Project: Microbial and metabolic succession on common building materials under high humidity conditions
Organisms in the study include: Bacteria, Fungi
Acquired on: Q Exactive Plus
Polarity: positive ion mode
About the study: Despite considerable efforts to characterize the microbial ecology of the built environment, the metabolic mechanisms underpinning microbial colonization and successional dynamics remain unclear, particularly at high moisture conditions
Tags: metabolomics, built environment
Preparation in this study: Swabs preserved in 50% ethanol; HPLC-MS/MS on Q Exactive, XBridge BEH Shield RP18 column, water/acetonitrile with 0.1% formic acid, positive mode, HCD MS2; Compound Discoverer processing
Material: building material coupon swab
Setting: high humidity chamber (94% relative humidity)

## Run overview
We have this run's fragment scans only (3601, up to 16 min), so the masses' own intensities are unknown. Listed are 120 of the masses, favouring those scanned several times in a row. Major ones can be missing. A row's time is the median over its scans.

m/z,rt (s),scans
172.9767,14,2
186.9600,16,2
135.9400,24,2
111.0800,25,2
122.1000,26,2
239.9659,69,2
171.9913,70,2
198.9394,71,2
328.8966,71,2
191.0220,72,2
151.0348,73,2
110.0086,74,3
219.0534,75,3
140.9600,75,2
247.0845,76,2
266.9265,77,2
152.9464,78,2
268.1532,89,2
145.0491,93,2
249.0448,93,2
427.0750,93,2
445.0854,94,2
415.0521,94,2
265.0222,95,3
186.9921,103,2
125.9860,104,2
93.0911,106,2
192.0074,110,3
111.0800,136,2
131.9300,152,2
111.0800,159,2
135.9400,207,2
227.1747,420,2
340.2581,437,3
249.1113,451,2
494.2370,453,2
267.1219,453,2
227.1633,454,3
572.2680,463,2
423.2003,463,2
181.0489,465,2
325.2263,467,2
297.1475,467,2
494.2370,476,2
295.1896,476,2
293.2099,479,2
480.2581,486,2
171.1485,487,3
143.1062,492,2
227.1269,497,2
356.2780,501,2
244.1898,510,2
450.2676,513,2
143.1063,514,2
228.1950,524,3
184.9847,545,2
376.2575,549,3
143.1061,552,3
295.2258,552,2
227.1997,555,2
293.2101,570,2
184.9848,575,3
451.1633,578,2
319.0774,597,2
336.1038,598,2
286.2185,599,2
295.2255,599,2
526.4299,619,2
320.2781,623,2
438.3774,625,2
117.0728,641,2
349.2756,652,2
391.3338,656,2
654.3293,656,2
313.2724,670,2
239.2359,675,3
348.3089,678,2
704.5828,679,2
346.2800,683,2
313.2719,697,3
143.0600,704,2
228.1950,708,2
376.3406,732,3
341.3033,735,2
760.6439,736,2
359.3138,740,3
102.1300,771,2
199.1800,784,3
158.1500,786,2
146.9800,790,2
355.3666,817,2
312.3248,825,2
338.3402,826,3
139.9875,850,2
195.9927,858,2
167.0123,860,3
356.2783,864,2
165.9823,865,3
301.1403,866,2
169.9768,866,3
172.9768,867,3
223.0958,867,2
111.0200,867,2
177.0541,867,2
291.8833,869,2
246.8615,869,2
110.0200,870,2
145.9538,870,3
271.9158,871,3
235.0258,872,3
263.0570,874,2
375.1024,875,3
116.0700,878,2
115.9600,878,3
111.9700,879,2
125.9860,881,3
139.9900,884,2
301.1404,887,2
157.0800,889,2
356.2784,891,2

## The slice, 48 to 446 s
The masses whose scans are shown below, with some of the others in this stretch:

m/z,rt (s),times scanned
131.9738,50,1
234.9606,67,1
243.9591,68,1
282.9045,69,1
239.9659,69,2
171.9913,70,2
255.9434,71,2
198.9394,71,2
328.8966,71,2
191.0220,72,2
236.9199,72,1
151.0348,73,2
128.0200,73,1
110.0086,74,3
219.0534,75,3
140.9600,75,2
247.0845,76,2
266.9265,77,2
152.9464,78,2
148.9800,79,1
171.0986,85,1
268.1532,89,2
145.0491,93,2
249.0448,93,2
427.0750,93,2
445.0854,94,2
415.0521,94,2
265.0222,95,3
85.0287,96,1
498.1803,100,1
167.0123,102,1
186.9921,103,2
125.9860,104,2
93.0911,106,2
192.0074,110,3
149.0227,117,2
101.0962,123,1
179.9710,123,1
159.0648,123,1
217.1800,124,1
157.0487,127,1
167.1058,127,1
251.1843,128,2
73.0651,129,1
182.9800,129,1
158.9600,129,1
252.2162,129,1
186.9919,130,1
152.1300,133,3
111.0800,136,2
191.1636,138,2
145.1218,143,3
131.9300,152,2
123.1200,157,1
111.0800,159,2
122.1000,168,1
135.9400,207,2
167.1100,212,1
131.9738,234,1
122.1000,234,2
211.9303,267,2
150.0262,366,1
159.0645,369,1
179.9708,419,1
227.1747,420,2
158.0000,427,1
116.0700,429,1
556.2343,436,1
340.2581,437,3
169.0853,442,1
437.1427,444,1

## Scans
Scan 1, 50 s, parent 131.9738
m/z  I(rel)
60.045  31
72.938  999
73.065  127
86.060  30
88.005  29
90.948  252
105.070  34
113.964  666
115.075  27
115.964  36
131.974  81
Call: Reads as inorganic or metal-containing ion.

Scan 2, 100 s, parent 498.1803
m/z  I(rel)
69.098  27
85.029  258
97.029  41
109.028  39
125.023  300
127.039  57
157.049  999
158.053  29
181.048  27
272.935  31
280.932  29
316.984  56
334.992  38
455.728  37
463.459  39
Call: Likely formula C19H28O14 ([M+NH4]+, ion C19H32NO14+).
Chance of each structure for C19H28O14 [M+NH4]+:
COc1cc(OC2OC(COC3OC(CO)C(O)C(O)C3O)C(O)C(O)C2O)cc(O)c1O (in silico) 9%
COc1c(O)cc(OC2OC(COC3OC(CO)C(O)C(O)C3O)C(O)C(O)C2O)cc1O (in silico) 4%
other 87%
Peak formulas, by exact mass:
157.049 = C7H9O4+
127.039 = C6H7O3+
125.023 = C6H5O3+
97.029 = C5H5O2+
85.029 = C4H5O2+

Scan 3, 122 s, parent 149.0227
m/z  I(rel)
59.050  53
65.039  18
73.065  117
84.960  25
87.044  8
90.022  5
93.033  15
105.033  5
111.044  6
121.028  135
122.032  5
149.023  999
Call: Ion formula C8H5O3+; adduct and structure open.

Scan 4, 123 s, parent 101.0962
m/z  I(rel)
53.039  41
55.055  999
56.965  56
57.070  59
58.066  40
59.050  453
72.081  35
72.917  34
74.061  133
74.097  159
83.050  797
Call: Likely formula C6H12O ([M+H]+, ion C6H13O+). This scan alone may not settle the call.
Chance of each structure for C6H12O [M+H]+:
3-Hexen-1-ol, CCC=CCCO 24%
1-hexen-3-ol, C=CC(O)CCC 6%
Methyl isobutyl ketone, CC(=O)CC(C)C 6%
3-Methyl-1-penten-3-ol, C=CC(C)(O)CC 5%
other 59%
Peak formulas, by exact mass:
59.050 = C3H7O+ (C3H6 lost)
57.070 = C4H9+ (C2H4O lost)
55.055 = C4H7+ (C2H6O lost)
53.039 = C4H5+

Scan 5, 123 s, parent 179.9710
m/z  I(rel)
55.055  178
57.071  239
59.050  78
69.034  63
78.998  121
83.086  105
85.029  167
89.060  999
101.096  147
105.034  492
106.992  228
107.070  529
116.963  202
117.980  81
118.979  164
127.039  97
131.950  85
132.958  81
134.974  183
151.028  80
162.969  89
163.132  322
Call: Reads as inorganic or metal-containing ion. This scan alone may not settle the call.

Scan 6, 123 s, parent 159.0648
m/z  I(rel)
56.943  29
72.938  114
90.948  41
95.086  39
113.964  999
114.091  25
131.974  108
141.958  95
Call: Reads as inorganic or metal-containing ion.

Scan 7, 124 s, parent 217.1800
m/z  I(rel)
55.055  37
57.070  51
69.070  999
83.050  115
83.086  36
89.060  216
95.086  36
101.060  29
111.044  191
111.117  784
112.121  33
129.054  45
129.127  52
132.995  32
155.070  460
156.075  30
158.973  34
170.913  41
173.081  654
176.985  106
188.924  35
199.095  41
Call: Likely formula C12H24O3 ([M+H]+, ion C12H25O3+).
Chance of each structure for C12H24O3 [M+H]+:
CC(C)C(=O)OCC(C)(C)C(O)C(C)C 27%
(1-hydroxy-2,2,4-trimethylpentan-3-yl) 2-methylpropanoate, CC(C)C(=O)OC(C(C)C)C(C)(C)CO 5%
3-hydroxy-2,4,4-trimethylpentyl 2-methylpropanoate, CC(C)C(=O)OCC(C)C(O)C(C)(C)C 3%
other 65%
Peak formulas, by exact mass:
129.127 = C8H17O+ (C4H8O2 lost)
111.117 = C8H15+
83.050 = C5H7O+
69.070 = C5H9+
57.070 = C4H9+

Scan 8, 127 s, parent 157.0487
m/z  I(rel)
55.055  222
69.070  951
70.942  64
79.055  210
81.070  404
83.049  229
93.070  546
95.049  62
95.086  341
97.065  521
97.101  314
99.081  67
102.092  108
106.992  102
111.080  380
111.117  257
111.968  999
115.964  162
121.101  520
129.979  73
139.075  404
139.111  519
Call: Ion formula C7H9O4+; adduct and structure open. This scan alone may not settle the call. Much of the strong signal is not assigned to this ion.

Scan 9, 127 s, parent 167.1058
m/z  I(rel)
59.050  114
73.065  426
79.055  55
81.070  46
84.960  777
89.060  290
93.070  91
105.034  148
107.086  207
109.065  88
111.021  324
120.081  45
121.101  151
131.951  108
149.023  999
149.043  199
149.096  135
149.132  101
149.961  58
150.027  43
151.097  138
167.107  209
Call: Likely formula C10H14O2 ([M+H]+, ion C10H15O2+). Much of the strong signal is not assigned to this ion.

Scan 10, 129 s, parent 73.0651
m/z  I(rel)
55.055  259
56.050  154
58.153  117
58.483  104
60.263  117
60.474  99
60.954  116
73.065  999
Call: Ion formula C4H9O+; adduct and structure open. This scan alone may not settle the call.

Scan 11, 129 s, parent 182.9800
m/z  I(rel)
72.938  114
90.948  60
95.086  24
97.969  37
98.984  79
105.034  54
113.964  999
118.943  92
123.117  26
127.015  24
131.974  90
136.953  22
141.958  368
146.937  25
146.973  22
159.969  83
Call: Reads as inorganic or metal-containing ion.

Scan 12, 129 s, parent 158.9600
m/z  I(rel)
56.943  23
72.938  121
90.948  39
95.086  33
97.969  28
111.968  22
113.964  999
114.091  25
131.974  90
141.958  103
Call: Reads as inorganic or metal-containing ion.

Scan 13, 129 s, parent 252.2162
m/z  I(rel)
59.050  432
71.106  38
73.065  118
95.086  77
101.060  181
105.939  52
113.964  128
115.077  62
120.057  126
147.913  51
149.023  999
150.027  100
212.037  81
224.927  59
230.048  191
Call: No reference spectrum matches. Formula: undetermined.

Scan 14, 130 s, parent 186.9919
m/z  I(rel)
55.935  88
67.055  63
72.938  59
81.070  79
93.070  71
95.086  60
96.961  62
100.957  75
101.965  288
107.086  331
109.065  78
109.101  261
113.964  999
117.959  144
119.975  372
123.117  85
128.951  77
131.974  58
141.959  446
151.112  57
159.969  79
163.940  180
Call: Reads as inorganic or metal-containing ion.

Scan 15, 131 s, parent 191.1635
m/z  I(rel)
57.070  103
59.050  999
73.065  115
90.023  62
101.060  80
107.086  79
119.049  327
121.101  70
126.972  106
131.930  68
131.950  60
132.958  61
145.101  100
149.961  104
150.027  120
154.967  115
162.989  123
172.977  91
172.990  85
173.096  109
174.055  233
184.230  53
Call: Likely formula C10H22O3 ([M+H]+, ion C10H23O3+). Much of the strong signal is not assigned to this ion.

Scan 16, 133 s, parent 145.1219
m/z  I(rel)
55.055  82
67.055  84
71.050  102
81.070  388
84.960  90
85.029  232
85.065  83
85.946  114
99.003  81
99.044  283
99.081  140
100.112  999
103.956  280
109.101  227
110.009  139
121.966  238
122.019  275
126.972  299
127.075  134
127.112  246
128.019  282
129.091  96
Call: Likely formula C8H16O2 ([M+H]+, ion C8H17O2+). Much of the strong signal is not assigned to this ion.

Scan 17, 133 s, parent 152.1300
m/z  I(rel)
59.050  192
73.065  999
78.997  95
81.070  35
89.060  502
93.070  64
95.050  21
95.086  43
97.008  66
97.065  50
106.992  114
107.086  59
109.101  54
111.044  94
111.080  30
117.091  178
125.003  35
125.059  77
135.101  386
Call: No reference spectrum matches. Formula: undetermined. Fragments with one fitting formula: 109.101 C8H13+, 107.086 C8H11+, 93.070 C7H9+.

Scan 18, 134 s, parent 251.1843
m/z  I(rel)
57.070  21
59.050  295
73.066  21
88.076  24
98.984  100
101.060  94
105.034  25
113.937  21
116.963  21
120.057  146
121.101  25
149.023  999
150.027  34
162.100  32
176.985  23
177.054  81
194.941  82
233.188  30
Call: Tentative composition C12H27O5+. The call may need more than this one scan. Much of the strong signal is not assigned to this ion.

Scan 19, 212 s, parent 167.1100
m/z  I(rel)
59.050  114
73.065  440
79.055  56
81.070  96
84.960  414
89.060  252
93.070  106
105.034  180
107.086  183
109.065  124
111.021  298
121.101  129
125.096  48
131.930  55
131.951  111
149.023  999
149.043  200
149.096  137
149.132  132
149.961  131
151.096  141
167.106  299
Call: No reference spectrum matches. Formula: undetermined.

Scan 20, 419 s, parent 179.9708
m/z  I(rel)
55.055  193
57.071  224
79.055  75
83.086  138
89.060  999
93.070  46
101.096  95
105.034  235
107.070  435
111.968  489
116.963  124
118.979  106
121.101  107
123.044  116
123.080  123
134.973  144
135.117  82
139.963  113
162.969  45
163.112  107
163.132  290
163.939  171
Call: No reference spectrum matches. Formula: undetermined.

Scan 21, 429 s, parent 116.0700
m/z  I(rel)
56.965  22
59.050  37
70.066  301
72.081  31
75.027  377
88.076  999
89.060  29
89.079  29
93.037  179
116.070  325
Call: Likely formula C5H9NO2 ([M+H]+, ion C5H10NO2+).
Peak formulas, by exact mass:
116.070 = C5H10NO2+ precursor
88.076 = C4H10NO+ (CO lost)
70.066 = C4H8N+ (CH2O2 lost)

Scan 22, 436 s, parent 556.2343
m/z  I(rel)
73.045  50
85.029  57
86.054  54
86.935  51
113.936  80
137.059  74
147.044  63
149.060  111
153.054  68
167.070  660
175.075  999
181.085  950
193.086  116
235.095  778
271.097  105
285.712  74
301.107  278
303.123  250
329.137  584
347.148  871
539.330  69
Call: Likely formula C26H34O12 ([M+NH4]+, ion C26H38NO12+). Class: 2-arylbenzofuran flavonoids.
Peak formulas, by exact mass:
347.148 = C19H23O6+
329.137 = C19H21O5+
303.123 = C17H19O5+
301.107 = C17H17O5+
271.097 = C16H15O4+
235.095 = C13H15O4+
193.086 = C11H13O3+
181.085 = C10H13O3+
175.075 = C11H11O2+
167.070 = C9H11O3+
153.054 = C8H9O3+
149.060 = C9H9O2+
147.044 = C9H7O2+
137.059 = C8H9O2+
85.029 = C4H5O2+

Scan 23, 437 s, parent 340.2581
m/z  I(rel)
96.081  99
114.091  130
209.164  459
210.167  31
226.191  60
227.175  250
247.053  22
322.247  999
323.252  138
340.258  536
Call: Ion formula C18H34N3O3+; adduct and structure open. Class: Lactams.
Peak formulas, by exact mass:
340.258 = C18H34N3O3+ precursor
322.247 = C18H32N3O2+ (H2O lost)
227.175 = C12H23N2O2+
226.191 = C12H24N3O+
209.164 = C12H21N2O+
114.091 = C6H12NO+
96.081 = C6H10N+

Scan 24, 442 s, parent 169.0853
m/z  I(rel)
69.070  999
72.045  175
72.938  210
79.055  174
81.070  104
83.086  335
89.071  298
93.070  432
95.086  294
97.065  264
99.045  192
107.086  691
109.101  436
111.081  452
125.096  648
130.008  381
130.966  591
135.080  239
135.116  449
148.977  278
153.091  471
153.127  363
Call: Likely formula C9H12O3 ([M+H]+, ion C9H13O3+).
Peak formulas, by exact mass:
125.096 = C8H13O+ (CO2 lost)
111.081 = C7H11O+ (C2H2O2 lost)
107.086 = C8H11+ (CH2O3 lost)
99.045 = C5H7O2+ (C4H6O lost)
97.065 = C6H9O+ (C3H4O2 lost)
95.086 = C7H11+ (C2H2O3 lost)
93.070 = C7H9+ (C2H4O3 lost)
83.086 = C6H11+ (C3H2O3 lost)
81.070 = C6H9+ (C3H4O3 lost)
79.055 = C6H7+ (C3H6O3 lost)
69.070 = C5H9+

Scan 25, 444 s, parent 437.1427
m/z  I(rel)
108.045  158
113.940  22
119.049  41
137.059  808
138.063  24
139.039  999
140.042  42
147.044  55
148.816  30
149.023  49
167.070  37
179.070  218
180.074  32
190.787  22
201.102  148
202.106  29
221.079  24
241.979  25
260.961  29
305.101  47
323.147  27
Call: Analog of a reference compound (OCC1OC(Oc2cc(O)c3c(c2)OC(c2ccc(O)c(O)c2)C(O)C3)C(O)C1O); mass difference +14.0157, +CH2. So [M+H]+ of C21H24O10. The link is tentative.
Peak formulas, by exact mass:
305.101 = C16H17O6+
179.070 = C10H11O3+
167.070 = C9H11O3+
147.044 = C9H7O2+
139.039 = C7H7O3+
137.059 = C8H9O2+
119.049 = C8H7O+

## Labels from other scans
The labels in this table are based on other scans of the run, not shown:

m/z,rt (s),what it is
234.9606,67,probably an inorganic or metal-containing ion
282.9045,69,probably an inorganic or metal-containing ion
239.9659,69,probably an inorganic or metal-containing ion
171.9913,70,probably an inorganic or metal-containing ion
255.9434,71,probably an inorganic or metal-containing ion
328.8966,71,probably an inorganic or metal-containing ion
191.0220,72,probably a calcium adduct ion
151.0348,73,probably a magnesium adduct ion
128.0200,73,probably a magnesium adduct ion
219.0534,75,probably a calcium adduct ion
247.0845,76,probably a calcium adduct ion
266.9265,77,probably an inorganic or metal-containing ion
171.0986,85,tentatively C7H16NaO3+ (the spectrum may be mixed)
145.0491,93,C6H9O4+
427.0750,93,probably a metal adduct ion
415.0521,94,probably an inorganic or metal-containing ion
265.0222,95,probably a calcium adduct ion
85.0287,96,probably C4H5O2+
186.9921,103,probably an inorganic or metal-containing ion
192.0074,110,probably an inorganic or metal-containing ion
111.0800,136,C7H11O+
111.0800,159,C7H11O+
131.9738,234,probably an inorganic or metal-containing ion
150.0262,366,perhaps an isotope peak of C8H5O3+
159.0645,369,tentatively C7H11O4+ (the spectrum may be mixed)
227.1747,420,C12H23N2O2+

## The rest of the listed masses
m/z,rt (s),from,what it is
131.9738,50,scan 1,probably an inorganic or metal-containing ion
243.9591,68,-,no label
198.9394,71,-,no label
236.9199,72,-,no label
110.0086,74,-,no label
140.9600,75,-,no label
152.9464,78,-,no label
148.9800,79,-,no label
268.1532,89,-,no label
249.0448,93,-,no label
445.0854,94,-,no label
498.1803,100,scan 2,probably C19H28O14 [M+NH4]+
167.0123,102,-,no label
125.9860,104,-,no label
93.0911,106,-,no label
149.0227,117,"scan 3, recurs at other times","probably C8H5O3+ (perhaps background, or a peak's tail)"
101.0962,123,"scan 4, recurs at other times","probably C6H12O [M+H]+ (perhaps background, or a peak's tail)"
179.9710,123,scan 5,probably an inorganic or metal-containing ion
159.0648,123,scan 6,probably an inorganic or metal-containing ion
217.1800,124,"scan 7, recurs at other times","probably C12H24O3 [M+H]+ (perhaps background, or a peak's tail)"
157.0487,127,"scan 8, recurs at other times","probably C7H9O4+ (the spectrum may be mixed) (perhaps background, or a peak's tail)"
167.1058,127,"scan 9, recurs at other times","probably C10H14O2 [M+H]+ (the spectrum may be mixed) (perhaps background, or a peak's tail)"
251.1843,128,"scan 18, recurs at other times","tentatively C12H27O5+ (the spectrum may be mixed) (perhaps background, or a peak's tail)"
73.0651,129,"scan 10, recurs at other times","probably C4H9O+ (perhaps background, or a peak's tail)"
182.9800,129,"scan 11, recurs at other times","probably an inorganic or metal-containing ion (perhaps background, or a peak's tail)"
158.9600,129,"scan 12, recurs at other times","probably an inorganic or metal-containing ion (perhaps background, or a peak's tail)"
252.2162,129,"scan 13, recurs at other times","no label (perhaps background, or a peak's tail)"
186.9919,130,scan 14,probably an inorganic or metal-containing ion
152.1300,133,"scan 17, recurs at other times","no label (perhaps background, or a peak's tail)"
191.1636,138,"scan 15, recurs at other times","probably C10H22O3 [M+H]+ (the spectrum may be mixed) (perhaps background, or a peak's tail)"
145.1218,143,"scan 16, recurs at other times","probably C8H16O2 [M+H]+ (the spectrum may be mixed) (perhaps background, or a peak's tail)"
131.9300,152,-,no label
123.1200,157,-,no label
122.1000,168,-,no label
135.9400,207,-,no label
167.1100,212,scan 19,no label
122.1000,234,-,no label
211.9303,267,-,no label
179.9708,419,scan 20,no label
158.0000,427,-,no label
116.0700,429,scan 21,probably C5H9NO2 [M+H]+
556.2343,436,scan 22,probably C26H34O12 [M+NH4]+
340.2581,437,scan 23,C18H34N3O3+
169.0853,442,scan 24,probably C9H12O3 [M+H]+
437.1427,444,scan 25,probably C21H24O10 [M+H]+